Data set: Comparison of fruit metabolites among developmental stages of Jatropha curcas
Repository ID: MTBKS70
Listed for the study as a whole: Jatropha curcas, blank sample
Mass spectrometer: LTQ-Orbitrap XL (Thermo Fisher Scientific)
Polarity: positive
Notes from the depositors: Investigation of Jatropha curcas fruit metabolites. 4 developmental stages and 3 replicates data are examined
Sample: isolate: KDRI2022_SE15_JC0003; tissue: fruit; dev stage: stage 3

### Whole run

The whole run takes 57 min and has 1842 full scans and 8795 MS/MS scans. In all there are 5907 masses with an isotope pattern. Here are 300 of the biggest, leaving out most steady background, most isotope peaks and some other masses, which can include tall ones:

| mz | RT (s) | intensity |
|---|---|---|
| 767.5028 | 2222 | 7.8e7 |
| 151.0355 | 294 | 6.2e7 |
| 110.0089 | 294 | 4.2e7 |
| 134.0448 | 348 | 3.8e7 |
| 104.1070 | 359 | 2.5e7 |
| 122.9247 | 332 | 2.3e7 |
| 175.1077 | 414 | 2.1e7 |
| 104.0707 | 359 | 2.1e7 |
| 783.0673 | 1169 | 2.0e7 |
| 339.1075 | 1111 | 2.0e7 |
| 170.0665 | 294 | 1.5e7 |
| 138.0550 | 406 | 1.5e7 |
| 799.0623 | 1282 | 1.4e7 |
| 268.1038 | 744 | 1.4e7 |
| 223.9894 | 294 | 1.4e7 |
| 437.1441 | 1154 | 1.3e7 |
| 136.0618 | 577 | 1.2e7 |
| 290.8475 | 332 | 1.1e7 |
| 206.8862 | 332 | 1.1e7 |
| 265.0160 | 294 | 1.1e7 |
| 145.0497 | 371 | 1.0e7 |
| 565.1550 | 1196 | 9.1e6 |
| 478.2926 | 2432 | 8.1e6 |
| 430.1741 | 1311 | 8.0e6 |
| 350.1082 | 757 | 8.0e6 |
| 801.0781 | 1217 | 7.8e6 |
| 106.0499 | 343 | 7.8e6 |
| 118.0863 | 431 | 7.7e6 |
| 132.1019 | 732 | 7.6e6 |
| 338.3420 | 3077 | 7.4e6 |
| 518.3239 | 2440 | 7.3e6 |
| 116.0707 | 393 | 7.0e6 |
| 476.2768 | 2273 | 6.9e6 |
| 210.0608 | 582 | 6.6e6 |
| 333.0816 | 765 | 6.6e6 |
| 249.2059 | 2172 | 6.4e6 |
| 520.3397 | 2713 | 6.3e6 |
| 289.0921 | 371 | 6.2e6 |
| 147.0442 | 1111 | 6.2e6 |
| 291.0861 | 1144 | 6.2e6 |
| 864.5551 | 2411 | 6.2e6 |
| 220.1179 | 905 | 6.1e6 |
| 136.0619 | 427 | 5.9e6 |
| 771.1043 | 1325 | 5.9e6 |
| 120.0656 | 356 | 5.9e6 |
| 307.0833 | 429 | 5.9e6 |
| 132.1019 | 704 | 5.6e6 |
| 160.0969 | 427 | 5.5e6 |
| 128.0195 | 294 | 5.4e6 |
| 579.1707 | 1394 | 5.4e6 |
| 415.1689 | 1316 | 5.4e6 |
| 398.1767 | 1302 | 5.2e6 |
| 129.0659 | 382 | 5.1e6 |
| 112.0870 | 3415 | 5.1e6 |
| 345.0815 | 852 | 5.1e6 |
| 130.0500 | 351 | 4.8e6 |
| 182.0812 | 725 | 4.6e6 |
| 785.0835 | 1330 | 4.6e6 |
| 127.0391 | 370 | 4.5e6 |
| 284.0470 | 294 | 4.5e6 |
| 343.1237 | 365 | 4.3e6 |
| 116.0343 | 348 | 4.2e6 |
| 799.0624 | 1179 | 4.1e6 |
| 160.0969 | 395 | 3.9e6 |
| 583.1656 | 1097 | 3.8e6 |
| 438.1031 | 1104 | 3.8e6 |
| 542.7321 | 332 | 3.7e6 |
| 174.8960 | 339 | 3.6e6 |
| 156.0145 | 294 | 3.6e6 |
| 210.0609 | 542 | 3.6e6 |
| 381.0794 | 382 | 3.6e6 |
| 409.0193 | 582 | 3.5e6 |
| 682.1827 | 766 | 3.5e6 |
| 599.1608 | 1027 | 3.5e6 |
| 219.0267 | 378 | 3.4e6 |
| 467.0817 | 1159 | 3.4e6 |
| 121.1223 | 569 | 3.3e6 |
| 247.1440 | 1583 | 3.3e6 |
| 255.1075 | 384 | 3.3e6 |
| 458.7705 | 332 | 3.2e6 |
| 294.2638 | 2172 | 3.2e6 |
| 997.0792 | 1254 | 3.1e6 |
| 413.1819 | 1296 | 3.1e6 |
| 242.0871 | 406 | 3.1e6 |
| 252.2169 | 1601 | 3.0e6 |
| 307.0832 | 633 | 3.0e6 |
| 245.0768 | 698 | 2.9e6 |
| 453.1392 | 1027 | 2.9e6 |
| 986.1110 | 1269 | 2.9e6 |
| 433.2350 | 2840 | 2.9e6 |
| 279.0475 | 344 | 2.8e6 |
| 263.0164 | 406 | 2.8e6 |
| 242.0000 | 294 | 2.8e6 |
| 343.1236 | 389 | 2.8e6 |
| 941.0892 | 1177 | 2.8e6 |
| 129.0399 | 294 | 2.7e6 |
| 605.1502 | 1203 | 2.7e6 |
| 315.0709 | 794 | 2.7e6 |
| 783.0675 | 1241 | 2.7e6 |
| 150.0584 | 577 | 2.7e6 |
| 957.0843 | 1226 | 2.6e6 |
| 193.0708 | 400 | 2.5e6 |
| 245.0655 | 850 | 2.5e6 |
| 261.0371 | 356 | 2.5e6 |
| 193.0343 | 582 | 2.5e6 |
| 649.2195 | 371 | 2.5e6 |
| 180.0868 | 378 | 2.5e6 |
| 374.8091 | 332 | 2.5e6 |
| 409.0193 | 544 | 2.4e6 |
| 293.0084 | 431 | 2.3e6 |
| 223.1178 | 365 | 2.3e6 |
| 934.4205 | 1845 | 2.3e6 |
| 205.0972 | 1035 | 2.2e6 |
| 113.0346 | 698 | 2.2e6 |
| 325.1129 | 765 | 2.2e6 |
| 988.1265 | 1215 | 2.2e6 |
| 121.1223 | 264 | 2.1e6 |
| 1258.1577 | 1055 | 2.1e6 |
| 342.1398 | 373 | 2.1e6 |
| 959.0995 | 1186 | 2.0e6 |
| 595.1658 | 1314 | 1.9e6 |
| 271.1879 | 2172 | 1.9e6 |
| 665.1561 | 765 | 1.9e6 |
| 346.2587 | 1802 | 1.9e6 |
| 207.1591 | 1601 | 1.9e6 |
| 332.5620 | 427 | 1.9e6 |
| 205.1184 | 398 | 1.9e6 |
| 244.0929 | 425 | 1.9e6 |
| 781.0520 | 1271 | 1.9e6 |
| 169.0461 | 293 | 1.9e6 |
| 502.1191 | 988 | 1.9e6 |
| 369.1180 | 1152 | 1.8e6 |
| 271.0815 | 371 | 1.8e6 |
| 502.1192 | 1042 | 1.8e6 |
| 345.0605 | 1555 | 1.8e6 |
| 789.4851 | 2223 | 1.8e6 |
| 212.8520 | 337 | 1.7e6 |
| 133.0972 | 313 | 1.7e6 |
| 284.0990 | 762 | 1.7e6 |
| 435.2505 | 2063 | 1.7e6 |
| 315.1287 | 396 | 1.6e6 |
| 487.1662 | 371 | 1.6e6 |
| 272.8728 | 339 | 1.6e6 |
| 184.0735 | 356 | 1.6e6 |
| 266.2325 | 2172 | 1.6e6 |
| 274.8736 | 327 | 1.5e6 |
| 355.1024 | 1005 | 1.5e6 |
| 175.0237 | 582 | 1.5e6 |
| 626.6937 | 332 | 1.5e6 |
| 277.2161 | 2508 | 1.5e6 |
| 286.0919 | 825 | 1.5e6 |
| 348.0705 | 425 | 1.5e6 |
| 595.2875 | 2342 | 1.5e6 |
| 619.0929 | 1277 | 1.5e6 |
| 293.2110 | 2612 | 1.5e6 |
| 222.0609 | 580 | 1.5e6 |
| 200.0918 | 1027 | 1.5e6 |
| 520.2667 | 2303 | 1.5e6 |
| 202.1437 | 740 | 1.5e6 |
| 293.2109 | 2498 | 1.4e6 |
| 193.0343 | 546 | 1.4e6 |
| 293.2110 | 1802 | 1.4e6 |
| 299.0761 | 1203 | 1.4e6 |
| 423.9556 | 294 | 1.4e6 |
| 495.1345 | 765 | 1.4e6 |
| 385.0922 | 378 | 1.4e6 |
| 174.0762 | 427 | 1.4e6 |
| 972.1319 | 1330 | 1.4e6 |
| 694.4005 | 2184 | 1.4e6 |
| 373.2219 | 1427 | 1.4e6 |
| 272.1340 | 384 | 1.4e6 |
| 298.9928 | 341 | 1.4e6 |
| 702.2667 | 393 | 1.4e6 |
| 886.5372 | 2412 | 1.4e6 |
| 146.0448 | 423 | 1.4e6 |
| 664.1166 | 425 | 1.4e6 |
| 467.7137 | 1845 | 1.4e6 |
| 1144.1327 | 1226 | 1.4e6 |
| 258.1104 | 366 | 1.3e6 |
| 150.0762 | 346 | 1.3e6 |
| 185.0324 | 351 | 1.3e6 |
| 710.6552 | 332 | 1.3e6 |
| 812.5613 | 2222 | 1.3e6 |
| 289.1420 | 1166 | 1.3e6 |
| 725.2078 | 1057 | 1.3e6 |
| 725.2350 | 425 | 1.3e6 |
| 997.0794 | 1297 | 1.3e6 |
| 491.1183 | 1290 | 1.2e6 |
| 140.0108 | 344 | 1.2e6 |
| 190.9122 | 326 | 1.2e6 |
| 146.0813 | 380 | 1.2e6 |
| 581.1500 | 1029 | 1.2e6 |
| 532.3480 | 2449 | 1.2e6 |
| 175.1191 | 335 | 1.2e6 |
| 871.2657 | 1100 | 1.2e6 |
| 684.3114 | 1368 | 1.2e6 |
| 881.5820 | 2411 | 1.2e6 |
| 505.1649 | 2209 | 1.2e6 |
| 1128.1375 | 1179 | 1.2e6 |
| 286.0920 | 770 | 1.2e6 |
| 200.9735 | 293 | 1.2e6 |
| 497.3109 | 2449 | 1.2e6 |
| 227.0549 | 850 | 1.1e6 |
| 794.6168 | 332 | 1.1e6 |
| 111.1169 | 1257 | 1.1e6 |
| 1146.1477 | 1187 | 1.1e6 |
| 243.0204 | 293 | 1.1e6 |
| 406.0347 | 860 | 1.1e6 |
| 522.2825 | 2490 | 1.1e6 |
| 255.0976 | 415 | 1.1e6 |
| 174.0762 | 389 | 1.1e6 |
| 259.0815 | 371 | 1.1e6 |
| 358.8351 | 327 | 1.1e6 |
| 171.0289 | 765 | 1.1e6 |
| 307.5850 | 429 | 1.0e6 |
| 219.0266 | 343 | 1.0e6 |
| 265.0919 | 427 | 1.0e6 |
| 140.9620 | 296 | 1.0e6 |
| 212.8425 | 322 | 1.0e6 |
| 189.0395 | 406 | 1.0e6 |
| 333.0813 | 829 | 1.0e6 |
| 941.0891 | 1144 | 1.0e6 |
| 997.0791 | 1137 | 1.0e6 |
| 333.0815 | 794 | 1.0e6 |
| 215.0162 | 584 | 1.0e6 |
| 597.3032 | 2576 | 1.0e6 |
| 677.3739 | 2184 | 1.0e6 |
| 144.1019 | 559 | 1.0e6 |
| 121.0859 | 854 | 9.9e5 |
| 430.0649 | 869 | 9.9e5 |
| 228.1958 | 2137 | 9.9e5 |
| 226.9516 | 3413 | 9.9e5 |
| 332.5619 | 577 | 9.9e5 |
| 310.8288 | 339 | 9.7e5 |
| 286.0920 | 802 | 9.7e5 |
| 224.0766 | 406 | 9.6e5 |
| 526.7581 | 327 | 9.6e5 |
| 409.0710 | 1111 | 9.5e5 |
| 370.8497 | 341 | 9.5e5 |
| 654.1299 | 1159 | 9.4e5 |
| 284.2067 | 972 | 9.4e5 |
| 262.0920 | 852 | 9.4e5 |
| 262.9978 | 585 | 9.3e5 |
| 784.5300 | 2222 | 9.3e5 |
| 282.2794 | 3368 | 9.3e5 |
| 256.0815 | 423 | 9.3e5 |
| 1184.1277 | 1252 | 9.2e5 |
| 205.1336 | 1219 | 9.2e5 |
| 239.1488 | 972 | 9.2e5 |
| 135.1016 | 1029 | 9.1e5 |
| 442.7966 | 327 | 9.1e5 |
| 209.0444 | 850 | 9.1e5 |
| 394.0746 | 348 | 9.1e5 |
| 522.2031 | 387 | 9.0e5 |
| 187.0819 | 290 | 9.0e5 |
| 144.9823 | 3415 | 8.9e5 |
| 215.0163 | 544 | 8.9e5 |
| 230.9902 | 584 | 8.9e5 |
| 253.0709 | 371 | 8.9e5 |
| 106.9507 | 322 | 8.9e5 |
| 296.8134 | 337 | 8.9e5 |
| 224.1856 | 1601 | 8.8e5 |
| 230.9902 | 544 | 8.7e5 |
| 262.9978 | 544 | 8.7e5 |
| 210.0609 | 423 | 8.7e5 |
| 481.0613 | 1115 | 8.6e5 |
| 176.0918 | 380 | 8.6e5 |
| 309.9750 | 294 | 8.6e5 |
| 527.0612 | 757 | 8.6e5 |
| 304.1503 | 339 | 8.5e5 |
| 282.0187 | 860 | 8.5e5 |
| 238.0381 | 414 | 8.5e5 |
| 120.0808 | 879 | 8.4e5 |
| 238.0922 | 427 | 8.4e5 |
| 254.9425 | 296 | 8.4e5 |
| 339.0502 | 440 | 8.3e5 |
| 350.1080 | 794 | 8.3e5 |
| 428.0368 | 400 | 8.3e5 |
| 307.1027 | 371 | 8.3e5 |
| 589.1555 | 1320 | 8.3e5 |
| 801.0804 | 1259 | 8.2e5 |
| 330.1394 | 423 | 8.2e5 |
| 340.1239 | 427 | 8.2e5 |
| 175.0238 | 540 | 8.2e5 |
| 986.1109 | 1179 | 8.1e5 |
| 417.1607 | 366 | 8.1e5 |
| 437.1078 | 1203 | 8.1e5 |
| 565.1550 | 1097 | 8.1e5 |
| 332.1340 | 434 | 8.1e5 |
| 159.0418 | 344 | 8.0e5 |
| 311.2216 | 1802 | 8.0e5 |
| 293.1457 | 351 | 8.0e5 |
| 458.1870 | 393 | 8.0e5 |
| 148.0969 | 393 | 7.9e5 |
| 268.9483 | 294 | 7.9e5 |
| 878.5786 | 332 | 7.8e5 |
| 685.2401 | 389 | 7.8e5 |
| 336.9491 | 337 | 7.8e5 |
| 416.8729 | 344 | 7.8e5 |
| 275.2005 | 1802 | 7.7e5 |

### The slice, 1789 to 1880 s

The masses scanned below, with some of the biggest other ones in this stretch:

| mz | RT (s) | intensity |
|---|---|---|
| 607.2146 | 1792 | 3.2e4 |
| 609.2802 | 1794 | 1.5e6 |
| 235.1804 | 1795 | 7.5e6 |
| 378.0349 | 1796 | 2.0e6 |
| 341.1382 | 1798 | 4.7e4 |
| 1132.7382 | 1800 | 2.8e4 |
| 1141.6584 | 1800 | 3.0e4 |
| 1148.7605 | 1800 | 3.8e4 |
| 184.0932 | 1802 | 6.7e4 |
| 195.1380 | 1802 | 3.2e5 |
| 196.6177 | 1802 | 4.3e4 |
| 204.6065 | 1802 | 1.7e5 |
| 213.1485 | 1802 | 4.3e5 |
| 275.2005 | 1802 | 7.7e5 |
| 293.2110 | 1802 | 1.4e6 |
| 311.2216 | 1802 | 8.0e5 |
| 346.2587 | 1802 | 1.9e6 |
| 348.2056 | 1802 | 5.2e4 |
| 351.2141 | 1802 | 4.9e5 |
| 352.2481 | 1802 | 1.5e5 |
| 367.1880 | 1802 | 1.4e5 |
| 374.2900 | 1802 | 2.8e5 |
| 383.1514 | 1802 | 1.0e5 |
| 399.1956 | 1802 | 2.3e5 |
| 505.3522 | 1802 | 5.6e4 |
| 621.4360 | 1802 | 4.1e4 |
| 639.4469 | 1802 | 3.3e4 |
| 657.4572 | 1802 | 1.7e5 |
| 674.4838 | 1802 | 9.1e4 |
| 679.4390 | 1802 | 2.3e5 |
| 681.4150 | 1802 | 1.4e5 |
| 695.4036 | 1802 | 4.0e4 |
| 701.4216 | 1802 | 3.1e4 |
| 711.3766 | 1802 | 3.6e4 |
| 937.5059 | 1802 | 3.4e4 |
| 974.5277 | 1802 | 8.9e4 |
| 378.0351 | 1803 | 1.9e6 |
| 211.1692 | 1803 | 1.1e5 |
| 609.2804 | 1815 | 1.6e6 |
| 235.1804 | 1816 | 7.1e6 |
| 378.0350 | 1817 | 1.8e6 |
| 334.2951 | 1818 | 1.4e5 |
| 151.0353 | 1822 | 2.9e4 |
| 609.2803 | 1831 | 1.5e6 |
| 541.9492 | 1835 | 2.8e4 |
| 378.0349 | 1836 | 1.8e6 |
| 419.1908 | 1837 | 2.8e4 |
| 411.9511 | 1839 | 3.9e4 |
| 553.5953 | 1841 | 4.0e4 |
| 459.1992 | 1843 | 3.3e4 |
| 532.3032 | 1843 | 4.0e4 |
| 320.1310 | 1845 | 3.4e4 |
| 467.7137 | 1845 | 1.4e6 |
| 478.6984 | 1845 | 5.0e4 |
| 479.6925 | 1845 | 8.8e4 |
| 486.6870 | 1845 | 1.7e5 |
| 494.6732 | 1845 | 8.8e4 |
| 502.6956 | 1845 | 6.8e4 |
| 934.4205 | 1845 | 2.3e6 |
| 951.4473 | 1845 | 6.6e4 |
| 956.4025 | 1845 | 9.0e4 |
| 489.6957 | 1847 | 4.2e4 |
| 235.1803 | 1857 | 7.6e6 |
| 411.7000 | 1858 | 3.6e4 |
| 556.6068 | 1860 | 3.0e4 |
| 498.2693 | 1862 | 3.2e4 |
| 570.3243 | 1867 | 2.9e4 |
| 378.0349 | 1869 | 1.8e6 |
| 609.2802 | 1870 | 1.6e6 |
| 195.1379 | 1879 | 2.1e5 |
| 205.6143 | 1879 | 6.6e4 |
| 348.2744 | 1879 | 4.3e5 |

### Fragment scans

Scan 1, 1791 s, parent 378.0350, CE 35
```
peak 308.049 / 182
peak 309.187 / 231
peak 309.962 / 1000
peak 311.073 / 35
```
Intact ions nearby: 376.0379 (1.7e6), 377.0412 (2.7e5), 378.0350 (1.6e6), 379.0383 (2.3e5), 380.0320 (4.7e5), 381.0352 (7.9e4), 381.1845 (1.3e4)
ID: Likely inorganic or metal-containing ion. A better scan would help confirm this.

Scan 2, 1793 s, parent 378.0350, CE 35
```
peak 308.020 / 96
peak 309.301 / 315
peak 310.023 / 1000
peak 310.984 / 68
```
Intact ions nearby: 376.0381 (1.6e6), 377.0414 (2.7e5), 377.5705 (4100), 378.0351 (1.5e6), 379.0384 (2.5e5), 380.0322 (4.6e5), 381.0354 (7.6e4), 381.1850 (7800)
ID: Likely inorganic or metal-containing ion. A better scan would help confirm this.

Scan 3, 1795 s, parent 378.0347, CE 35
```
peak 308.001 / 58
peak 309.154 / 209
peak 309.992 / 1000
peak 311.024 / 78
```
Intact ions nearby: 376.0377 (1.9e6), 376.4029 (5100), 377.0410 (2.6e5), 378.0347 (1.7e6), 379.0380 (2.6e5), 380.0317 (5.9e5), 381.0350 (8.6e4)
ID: Likely inorganic or metal-containing ion. A better scan would help confirm this.

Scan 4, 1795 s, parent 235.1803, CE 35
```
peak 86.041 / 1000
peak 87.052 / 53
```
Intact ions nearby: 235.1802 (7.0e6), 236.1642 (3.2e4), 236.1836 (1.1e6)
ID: Tentative composition C14H23N2O+. A better scan would help confirm this. Some main peaks are unassigned, so the spectrum may be mixed.

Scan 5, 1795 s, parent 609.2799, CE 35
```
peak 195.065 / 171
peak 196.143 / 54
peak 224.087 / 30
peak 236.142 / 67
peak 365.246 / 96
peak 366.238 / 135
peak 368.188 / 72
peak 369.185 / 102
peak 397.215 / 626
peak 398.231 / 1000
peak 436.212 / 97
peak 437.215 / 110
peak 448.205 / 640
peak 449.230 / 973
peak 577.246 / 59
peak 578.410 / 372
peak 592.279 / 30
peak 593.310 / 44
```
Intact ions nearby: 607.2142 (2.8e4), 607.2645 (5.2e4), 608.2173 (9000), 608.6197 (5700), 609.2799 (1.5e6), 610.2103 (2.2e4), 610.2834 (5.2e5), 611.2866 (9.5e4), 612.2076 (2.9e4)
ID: [M+H]+ of C33H40N2O9; best candidate, uncertain: Reserpine, COC(=O)C1C2CC3c4[nH]c5cc(OC)ccc5c4CCN3CC2CC(OC(=O)c2cc(OC)c(OC)c(OC)c2)C1OC.
Chance of each structure for C33H40N2O9 [M+H]+: 56% Reserpine, COC(=O)C1C2CC3c4[nH]c5cc(OC)ccc5c4CCN3CC2CC(OC(=O)c2cc(OC)c(OC)c(OC)c2)C1OC | 3% Methoserpidine, COC(=O)C1C2CC3c4[nH]c5ccc(OC)cc5c4CCN3CC2CC(OC(=O)c2cc(OC)c(OC)c(OC)c2)C1OC | 41% something else
Peaks: 436.212 C26H30NO5+ | 398.231 C24H32NO4+ | 236.142 C17H18N+ | 195.065 C10H11O4+

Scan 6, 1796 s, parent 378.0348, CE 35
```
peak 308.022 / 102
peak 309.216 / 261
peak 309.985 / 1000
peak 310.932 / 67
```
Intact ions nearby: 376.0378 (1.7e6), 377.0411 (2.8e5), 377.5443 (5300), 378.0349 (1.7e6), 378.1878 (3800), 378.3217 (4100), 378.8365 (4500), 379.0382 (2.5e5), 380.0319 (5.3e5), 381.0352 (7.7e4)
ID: Likely inorganic or metal-containing ion. A better scan would help confirm this.

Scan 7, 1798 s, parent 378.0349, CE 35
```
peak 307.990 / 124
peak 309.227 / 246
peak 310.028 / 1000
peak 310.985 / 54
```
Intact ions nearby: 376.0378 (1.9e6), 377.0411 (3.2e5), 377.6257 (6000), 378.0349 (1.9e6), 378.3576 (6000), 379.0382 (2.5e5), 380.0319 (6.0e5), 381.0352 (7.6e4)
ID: Likely inorganic or metal-containing ion. A better scan would help confirm this.

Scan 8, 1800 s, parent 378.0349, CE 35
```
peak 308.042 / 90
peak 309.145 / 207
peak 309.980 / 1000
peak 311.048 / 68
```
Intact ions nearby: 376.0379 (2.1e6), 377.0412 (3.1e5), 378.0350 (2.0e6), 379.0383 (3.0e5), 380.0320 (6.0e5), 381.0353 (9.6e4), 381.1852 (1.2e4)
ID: Likely inorganic or metal-containing ion.

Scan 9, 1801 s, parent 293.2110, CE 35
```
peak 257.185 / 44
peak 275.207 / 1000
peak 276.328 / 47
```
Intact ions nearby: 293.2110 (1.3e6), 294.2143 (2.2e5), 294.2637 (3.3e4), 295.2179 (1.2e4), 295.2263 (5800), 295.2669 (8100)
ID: Ion formula C18H29O3+; adduct and structure open. A better scan would help confirm this. Some main peaks are unassigned, so the spectrum may be mixed.

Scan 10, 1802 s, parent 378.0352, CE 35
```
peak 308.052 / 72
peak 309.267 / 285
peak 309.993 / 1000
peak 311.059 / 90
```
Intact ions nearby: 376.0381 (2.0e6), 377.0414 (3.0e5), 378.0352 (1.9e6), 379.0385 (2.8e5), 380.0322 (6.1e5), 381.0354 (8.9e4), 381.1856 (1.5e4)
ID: Likely inorganic or metal-containing ion. A better scan would help confirm this.

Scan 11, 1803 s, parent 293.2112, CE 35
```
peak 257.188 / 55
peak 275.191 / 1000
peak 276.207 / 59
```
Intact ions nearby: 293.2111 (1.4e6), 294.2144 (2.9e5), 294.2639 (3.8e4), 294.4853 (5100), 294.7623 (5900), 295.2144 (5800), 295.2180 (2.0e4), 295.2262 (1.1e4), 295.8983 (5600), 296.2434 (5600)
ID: Ion formula C18H29O3+; adduct and structure open. A better scan would help confirm this. Some main peaks are unassigned, so the spectrum may be mixed.

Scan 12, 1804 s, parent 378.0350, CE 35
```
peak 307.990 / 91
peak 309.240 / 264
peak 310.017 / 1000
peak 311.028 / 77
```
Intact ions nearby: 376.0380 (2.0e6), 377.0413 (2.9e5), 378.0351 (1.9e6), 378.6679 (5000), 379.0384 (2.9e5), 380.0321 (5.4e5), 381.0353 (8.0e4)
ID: Likely inorganic or metal-containing ion. A better scan would help confirm this.

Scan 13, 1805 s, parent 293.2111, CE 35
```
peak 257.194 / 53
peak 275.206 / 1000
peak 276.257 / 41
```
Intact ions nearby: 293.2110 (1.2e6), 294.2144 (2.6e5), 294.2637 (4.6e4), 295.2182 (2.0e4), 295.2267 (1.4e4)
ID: Ion formula C18H29O3+; adduct and structure open. A better scan would help confirm this. Some main peaks are unassigned, so the spectrum may be mixed.

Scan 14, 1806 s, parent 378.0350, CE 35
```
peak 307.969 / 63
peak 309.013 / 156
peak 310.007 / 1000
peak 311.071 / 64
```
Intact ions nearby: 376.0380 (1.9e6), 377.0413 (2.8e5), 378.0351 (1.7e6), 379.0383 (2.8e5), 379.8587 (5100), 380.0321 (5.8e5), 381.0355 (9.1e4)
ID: Likely inorganic or metal-containing ion. A better scan would help confirm this.

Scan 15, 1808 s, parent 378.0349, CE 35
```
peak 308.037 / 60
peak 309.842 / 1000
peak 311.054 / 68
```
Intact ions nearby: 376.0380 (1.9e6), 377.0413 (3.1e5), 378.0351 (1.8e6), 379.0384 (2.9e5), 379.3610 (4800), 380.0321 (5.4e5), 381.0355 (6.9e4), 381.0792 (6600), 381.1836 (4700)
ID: Likely inorganic or metal-containing ion. A better scan would help confirm this.

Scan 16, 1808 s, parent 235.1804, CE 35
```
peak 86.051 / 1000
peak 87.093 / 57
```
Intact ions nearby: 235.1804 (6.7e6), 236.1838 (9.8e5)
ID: Tentative composition C14H23N2O+. Some main peaks are unassigned, so the spectrum may be mixed.

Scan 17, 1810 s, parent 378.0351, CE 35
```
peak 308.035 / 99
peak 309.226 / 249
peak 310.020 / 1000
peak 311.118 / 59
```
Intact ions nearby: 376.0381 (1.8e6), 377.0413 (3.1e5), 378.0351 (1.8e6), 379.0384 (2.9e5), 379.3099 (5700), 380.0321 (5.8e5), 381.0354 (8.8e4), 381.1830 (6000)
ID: Likely inorganic or metal-containing ion. A better scan would help confirm this.

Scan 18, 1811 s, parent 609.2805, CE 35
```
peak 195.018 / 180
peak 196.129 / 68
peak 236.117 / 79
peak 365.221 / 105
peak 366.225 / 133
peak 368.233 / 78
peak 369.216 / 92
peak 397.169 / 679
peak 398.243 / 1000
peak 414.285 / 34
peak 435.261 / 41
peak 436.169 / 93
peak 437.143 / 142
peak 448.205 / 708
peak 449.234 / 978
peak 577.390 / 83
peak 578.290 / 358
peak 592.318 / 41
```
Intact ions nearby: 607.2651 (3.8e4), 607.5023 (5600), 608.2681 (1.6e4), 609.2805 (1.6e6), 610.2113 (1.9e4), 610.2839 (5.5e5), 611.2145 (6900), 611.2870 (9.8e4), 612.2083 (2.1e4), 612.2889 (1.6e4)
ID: [M+H]+ of C33H40N2O9; best candidate, uncertain: Reserpine, COC(=O)C1C2CC3c4[nH]c5cc(OC)ccc5c4CCN3CC2CC(OC(=O)c2cc(OC)c(OC)c(OC)c2)C1OC. A better scan would help confirm this.
Chance of each structure for C33H40N2O9 [M+H]+: 58% Reserpine, COC(=O)C1C2CC3c4[nH]c5cc(OC)ccc5c4CCN3CC2CC(OC(=O)c2cc(OC)c(OC)c(OC)c2)C1OC | 42% something else
Peaks: 449.234 C28H33O5+ | 369.216 C22H29N2O3+

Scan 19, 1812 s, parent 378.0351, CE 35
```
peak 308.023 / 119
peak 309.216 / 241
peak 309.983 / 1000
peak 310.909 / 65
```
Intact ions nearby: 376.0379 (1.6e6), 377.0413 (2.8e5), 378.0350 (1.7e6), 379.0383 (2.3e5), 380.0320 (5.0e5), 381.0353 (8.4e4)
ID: Likely inorganic or metal-containing ion.

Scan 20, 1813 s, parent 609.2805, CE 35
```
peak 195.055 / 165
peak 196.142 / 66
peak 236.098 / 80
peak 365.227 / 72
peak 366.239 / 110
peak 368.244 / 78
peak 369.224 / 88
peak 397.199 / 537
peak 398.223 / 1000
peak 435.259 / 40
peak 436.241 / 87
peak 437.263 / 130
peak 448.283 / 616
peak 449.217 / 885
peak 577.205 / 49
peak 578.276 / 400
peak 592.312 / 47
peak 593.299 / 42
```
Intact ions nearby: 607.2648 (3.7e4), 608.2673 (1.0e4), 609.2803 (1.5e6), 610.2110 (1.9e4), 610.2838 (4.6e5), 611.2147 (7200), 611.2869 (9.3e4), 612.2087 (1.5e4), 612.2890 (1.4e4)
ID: [M+H]+ of C33H40N2O9; best candidate, uncertain: Reserpine, COC(=O)C1C2CC3c4[nH]c5cc(OC)ccc5c4CCN3CC2CC(OC(=O)c2cc(OC)c(OC)c(OC)c2)C1OC. A better scan would help confirm this.
Chance of each structure for C33H40N2O9 [M+H]+: 52% Reserpine, COC(=O)C1C2CC3c4[nH]c5cc(OC)ccc5c4CCN3CC2CC(OC(=O)c2cc(OC)c(OC)c(OC)c2)C1OC | 3% Methoserpidine, COC(=O)C1C2CC3c4[nH]c5ccc(OC)cc5c4CCN3CC2CC(OC(=O)c2cc(OC)c(OC)c(OC)c2)C1OC | 45% something else
Peaks: 449.217 C24H33O8+ | 448.283 C29H38NO3+ | 368.244 C20H34NO5+ | 195.055 C12H7N2O+

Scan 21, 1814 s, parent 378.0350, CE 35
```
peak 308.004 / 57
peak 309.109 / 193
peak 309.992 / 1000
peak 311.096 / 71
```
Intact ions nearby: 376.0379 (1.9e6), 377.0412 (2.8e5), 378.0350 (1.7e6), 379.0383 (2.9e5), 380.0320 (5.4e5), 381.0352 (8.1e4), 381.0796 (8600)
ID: Likely inorganic or metal-containing ion. A better scan would help confirm this.

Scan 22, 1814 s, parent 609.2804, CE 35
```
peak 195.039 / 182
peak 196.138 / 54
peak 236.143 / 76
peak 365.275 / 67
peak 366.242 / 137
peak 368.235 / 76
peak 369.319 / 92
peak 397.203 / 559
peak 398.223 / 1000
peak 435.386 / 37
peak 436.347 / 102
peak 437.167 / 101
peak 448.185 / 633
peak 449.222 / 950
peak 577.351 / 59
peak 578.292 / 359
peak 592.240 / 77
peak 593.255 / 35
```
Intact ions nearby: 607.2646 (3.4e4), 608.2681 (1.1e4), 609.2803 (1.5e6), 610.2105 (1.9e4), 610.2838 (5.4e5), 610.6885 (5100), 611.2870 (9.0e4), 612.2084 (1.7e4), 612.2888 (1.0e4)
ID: [M+H]+ of C33H40N2O9; best candidate, uncertain: Reserpine, COC(=O)C1C2CC3c4[nH]c5cc(OC)ccc5c4CCN3CC2CC(OC(=O)c2cc(OC)c(OC)c(OC)c2)C1OC. A better scan would help confirm this.
Chance of each structure for C33H40N2O9 [M+H]+: 52% Reserpine, COC(=O)C1C2CC3c4[nH]c5cc(OC)ccc5c4CCN3CC2CC(OC(=O)c2cc(OC)c(OC)c(OC)c2)C1OC | 3% Methoserpidine, COC(=O)C1C2CC3c4[nH]c5ccc(OC)cc5c4CCN3CC2CC(OC(=O)c2cc(OC)c(OC)c(OC)c2)C1OC | 45% something else
Peaks: 449.222 C30H29N2O2+ | 397.203 C24H29O5+ | 366.242 C24H32NO2+ | 236.143 C17H18N+ | 195.039 C8H7N2O4+

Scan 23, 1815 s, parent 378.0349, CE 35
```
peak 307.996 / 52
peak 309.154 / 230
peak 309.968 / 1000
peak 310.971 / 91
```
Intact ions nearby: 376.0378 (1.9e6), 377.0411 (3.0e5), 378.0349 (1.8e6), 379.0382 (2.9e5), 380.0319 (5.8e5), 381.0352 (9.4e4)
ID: Likely inorganic or metal-containing ion. A better scan would help confirm this.

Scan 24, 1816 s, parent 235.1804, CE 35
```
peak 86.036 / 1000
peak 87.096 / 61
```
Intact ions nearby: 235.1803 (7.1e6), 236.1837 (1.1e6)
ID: Tentative composition C14H23N2O+. Some main peaks are unassigned, so the spectrum may be mixed.

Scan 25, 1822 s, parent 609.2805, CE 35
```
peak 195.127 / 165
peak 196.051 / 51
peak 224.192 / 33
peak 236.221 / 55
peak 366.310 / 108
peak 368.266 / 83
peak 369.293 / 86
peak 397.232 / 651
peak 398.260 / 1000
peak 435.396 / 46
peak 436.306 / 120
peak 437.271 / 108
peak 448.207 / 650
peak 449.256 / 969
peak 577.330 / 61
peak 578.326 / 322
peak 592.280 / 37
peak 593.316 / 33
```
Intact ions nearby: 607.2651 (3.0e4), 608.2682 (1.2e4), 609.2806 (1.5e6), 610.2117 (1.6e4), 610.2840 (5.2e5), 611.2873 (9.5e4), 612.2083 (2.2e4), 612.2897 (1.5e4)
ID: [M+H]+ of C33H40N2O9; best candidate, uncertain: Reserpine, COC(=O)C1C2CC3c4[nH]c5cc(OC)ccc5c4CCN3CC2CC(OC(=O)c2cc(OC)c(OC)c(OC)c2)C1OC. A better scan would help confirm this.
Chance of each structure for C33H40N2O9 [M+H]+: 52% Reserpine, COC(=O)C1C2CC3c4[nH]c5cc(OC)ccc5c4CCN3CC2CC(OC(=O)c2cc(OC)c(OC)c(OC)c2)C1OC | 23% Methoserpidine, COC(=O)C1C2CC3c4[nH]c5ccc(OC)cc5c4CCN3CC2CC(OC(=O)c2cc(OC)c(OC)c(OC)c2)C1OC | 25% something else
Peaks: 437.271 C28H37O4+ | 397.232 C20H33N2O6+

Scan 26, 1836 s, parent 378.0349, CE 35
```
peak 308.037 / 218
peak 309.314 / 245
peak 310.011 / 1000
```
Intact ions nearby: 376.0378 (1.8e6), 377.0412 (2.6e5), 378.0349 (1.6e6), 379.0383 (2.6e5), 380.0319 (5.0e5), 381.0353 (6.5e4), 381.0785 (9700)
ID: Likely inorganic or metal-containing ion. A better scan would help confirm this.

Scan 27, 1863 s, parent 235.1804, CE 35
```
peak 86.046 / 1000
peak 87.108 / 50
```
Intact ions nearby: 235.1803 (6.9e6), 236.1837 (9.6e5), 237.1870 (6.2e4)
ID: Tentative composition C14H23N2O+.

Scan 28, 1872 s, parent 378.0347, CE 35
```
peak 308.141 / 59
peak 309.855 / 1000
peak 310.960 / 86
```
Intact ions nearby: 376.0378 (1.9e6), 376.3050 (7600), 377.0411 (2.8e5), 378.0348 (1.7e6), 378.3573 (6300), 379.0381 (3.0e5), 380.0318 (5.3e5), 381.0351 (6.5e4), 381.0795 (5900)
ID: Likely inorganic or metal-containing ion. A better scan would help confirm this.

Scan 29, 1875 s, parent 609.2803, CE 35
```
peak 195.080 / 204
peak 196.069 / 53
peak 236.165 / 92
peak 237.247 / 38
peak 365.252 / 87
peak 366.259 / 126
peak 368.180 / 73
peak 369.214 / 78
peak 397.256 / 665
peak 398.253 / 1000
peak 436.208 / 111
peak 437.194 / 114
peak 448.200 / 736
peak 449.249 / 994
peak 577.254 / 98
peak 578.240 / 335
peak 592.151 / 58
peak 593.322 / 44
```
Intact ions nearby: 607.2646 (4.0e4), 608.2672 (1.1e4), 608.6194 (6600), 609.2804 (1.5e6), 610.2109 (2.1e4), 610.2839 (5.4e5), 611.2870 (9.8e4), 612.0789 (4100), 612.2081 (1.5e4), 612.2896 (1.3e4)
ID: Tentative composition C33H41N2O9+. A better scan would help confirm this.

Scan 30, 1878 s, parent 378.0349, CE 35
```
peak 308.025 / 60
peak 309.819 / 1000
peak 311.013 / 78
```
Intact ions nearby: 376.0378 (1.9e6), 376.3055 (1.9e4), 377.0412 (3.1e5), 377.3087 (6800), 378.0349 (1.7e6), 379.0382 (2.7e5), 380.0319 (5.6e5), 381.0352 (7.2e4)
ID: Likely inorganic or metal-containing ion. A better scan would help confirm this.

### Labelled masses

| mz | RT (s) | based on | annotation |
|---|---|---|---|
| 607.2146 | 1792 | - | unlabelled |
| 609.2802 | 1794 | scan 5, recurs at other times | tentatively Reserpine, C33H40N2O9 [M+H]+, often an added standard (perhaps background, or a peak's tail) |
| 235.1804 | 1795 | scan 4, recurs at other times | tentatively C14H23N2O+ (the spectrum may be mixed) (perhaps background, or a peak's tail) |
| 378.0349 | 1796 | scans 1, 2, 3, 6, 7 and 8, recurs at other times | probably an inorganic or metal-containing ion (perhaps background, or a peak's tail) |
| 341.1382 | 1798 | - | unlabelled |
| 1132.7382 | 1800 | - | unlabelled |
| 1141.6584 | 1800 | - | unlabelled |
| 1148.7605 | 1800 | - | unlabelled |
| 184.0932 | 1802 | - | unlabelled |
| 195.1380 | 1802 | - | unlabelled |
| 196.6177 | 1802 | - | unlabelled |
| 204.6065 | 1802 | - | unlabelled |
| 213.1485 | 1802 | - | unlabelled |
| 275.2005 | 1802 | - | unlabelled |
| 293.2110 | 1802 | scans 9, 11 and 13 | probably C18H29O3+ (the spectrum may be mixed) |
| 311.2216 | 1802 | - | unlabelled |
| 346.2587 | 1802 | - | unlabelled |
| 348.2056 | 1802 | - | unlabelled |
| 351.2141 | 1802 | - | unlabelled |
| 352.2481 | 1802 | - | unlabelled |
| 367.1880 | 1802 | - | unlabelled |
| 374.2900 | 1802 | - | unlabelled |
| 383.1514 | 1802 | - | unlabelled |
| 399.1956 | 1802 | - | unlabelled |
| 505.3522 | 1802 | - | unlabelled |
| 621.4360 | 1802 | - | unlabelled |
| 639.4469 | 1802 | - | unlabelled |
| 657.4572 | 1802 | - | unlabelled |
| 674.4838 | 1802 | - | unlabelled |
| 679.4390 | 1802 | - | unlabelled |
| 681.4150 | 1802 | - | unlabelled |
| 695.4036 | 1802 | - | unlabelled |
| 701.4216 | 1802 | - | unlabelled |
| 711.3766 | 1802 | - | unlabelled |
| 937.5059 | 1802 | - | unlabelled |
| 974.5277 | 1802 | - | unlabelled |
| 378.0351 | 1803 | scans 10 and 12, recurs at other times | probably an inorganic or metal-containing ion (perhaps background, or a peak's tail) |
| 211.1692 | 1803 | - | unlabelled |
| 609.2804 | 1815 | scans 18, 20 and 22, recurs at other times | tentatively Reserpine, C33H40N2O9 [M+H]+, often an added standard (perhaps background, or a peak's tail) |
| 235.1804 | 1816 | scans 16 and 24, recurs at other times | tentatively C14H23N2O+ (the spectrum may be mixed) (perhaps background, or a peak's tail) |
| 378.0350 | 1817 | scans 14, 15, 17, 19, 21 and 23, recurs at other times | probably an inorganic or metal-containing ion (perhaps background, or a peak's tail) |
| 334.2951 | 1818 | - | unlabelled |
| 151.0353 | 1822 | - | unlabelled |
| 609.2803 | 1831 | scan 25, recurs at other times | tentatively Reserpine, C33H40N2O9 [M+H]+, often an added standard (perhaps background, or a peak's tail) |
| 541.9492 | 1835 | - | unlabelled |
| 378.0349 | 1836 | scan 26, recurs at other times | probably an inorganic or metal-containing ion (perhaps background, or a peak's tail) |
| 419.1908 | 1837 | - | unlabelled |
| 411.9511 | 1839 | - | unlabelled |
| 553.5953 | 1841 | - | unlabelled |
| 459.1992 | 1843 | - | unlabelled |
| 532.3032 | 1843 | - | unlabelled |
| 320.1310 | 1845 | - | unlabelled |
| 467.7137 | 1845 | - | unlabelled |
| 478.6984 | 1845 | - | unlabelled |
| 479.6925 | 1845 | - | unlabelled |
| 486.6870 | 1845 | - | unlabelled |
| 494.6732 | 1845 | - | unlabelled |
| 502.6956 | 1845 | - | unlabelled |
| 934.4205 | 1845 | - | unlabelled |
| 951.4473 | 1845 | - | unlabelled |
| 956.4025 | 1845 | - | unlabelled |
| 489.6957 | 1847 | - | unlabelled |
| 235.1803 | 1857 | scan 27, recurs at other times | tentatively C14H23N2O+ (perhaps background, or a peak's tail) |
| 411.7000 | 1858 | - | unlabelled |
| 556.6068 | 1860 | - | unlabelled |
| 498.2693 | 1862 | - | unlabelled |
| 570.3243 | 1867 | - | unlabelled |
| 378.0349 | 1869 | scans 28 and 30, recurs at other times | probably an inorganic or metal-containing ion (perhaps background, or a peak's tail) |
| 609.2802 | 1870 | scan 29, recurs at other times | tentatively C33H41N2O9+ (perhaps background, or a peak's tail) |
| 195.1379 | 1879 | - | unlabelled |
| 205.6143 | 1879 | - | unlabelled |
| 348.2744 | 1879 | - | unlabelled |